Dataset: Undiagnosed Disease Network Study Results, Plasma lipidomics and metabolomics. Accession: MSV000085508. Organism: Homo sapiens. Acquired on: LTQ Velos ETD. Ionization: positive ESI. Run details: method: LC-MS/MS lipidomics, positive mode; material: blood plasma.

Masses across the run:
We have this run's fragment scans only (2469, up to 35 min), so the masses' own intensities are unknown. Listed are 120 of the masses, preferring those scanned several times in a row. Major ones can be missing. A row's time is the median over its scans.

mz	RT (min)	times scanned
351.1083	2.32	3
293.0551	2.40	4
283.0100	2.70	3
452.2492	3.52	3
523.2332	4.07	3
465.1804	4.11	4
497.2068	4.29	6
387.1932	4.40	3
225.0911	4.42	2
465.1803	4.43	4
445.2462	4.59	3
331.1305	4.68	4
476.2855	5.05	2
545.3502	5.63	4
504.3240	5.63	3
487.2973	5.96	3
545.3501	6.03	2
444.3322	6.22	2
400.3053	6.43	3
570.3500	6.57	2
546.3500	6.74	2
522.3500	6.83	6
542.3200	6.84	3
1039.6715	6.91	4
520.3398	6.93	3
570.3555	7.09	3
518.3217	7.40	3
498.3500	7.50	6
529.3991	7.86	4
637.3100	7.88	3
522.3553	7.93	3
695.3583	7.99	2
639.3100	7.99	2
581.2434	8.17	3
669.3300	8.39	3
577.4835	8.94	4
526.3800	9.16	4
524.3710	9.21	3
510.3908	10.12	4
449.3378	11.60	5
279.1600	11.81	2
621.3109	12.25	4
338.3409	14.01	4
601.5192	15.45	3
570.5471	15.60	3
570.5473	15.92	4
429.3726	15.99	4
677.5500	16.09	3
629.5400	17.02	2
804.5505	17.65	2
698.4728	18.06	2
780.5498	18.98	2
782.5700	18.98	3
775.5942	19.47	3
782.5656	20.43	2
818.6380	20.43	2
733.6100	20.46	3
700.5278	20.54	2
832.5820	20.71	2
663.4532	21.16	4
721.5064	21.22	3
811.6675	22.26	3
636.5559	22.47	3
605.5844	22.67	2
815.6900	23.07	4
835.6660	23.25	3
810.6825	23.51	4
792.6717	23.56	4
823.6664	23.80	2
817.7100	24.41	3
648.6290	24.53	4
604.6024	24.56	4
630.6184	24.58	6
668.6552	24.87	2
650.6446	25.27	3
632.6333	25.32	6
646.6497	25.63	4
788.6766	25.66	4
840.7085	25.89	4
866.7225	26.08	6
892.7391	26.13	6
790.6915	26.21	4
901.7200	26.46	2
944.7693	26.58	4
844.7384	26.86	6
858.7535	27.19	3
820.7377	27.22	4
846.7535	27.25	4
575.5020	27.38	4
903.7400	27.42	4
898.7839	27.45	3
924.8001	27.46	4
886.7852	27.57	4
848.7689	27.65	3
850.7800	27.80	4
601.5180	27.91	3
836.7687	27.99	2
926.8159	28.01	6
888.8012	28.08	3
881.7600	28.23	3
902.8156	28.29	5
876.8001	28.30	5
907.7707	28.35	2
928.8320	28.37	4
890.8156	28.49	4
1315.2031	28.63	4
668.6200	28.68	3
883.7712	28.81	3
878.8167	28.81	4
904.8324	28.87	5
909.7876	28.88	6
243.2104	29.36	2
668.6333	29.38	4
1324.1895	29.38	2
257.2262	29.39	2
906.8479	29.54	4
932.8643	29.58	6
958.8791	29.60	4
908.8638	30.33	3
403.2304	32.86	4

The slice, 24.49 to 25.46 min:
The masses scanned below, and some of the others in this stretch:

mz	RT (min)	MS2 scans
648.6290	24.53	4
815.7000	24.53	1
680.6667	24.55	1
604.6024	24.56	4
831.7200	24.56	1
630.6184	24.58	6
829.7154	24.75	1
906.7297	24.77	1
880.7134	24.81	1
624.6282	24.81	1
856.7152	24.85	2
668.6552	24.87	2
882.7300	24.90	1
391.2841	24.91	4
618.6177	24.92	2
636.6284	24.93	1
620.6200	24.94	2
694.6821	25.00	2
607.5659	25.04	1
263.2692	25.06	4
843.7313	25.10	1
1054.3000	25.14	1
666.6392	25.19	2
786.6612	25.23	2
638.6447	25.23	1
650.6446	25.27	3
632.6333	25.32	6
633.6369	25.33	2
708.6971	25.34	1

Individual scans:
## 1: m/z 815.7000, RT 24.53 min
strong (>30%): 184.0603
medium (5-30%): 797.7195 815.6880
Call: Composition C47H96N2O6P+; not identified further.

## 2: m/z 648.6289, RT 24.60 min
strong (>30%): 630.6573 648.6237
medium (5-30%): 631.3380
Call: Tentative composition C42H82NO3+. This scan alone may not settle the call. Much of the strong signal is not assigned to this ion.

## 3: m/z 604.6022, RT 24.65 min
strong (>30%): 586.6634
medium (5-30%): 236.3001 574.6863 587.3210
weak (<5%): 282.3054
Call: Likely inorganic or metal-containing ion. (p = 0.80)

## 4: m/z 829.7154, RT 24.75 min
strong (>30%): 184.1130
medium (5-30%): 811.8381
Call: Tentative composition C48H98N2O6P+. (p = 0.53).
Peak formulas, by exact mass: 184.1130: C13H14N+

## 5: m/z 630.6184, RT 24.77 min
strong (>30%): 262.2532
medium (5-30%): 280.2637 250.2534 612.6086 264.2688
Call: A weak lead: Cer 42:2;O2, C42H81NO3, [M+H-H2O]+. (p = 0.65).
Peak formulas, by exact mass: 250.2534: C17H32N+ | 262.2532: C18H32N+ | 264.2688: C18H34N+ | 280.2637: C18H34NO+ | 612.6086: C42H78NO+ loss of H2O

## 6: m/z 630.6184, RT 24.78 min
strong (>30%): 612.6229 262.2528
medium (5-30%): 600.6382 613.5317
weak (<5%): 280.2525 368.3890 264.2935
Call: Tentative composition C42H80NO2+. This scan alone may not settle the call. Much of the strong signal is not assigned to this ion.

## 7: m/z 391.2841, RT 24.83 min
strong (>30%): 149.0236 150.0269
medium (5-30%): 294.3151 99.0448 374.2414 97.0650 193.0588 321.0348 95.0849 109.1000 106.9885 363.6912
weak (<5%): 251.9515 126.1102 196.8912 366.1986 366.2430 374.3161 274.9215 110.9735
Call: [M+H]+ of C24H38O4; a weak lead is Dioctyl Phthalate, CCCCCCCCOC(=O)c1ccccc1C(=O)OCCCCCCCC or something close to it. (p = 0.58).
Peak formulas, by exact mass: 95.0849: C7H11+ | 97.0650: C6H9O+ | 99.0448: C5H7O2+ | 149.0236: C8H5O3+
Ranked candidates for C24H38O4 [M+H]+: 7% Dioctyl Phthalate, CCCCCCCCOC(=O)c1ccccc1C(=O)OCCCCCCCC | 3% Di-n-2-propylpentylphthalate, CCCC(CCC)COC(=O)c1ccccc1C(=O)OCC(CCC)CCC | 90% not listed

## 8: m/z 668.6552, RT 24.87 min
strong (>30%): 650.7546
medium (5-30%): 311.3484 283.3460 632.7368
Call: Composition C42H86NO4+; not identified further. This scan alone may not settle the call. Much of the strong signal is not assigned to this ion.

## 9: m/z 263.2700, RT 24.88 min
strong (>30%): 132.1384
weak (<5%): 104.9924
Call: Tentative composition C14H35N2O2+. (p = 0.74).
Peak formulas, by exact mass: 132.1384: C7H18NO+

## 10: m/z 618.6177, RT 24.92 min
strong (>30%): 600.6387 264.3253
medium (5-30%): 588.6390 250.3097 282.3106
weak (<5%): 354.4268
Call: Tentative composition C41H80NO2+. This scan alone may not settle the call. Much of the strong signal is not assigned to this ion.

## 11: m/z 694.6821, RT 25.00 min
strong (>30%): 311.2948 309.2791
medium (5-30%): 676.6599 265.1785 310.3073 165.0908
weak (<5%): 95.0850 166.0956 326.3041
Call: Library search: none. Tentative formulas, best first: C43H88N3O3+ 0.38.

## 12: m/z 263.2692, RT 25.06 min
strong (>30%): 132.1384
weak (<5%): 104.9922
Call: Tentative composition C14H35N2O2+. (p = 0.74).
Peak formulas, by exact mass: 132.1384: C7H18NO+

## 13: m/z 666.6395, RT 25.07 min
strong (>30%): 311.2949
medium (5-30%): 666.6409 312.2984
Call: Tentative composition C42H84NO4+. (p = 0.64).
Peak formulas, by exact mass: 311.2949: C20H39O2+ | 666.6409: C42H84NO4+ (precursor)

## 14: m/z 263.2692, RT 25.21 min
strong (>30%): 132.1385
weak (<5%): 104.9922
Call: Tentative composition C14H35N2O2+. (p = 0.74).
Peak formulas, by exact mass: 132.1385: C7H18NO+

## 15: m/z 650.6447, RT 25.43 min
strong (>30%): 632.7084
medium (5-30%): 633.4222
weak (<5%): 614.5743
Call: Composition C42H84NO3+; not identified further. This scan alone may not settle the call. Much of the strong signal is not assigned to this ion.

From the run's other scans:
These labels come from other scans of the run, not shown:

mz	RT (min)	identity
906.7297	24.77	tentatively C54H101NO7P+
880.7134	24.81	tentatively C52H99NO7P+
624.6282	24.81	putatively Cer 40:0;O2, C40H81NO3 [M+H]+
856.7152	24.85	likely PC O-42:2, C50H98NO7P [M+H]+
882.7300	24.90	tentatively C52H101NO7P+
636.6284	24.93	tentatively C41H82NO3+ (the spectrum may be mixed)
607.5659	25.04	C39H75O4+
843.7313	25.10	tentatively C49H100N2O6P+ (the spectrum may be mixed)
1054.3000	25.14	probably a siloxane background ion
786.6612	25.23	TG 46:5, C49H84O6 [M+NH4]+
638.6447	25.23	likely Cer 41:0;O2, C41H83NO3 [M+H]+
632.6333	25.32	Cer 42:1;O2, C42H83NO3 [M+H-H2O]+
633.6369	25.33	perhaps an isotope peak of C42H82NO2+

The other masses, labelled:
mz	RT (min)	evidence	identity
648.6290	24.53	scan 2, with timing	probably [M+H]+ of the molecule that gives 630.6184 (tentatively Cer 42:2;O2)
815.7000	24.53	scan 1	probably C47H96N2O6P+
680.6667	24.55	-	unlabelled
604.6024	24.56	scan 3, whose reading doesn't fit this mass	unlabelled
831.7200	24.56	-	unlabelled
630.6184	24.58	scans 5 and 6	tentatively Cer 42:2;O2, C42H81NO3 [M+H-H2O]+
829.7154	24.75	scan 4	tentatively C48H98N2O6P+
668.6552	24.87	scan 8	probably C42H86NO4+ (the spectrum may be mixed)
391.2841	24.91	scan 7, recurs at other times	tentatively Dioctyl Phthalate or an isomer, C24H38O4 [M+H]+, usually a lab contaminant (perhaps background, or a peak's tail)
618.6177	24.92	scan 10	tentatively C41H80NO2+ (the spectrum may be mixed)
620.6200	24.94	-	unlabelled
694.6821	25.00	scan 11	unlabelled
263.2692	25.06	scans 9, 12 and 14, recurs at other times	tentatively C14H35N2O2+ (perhaps background, or a peak's tail)
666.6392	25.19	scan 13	tentatively C42H84NO4+
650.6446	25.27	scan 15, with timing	probably [M+H]+ of the molecule that gives 632.6333 (Cer 42:1;O2)
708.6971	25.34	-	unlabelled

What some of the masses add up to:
- At 24.58 min, 2 masses probably come from one molecule, tentatively Cer 42:2;O2 (C42H81NO3): 630.6184 [M+H-H2O]+ and 648.6290 [M+H]+.
- At 25.32 min, 2 masses probably come from one molecule, Cer 42:1;O2 (C42H83NO3): 632.6333 [M+H-H2O]+ and 650.6446 [M+H]+.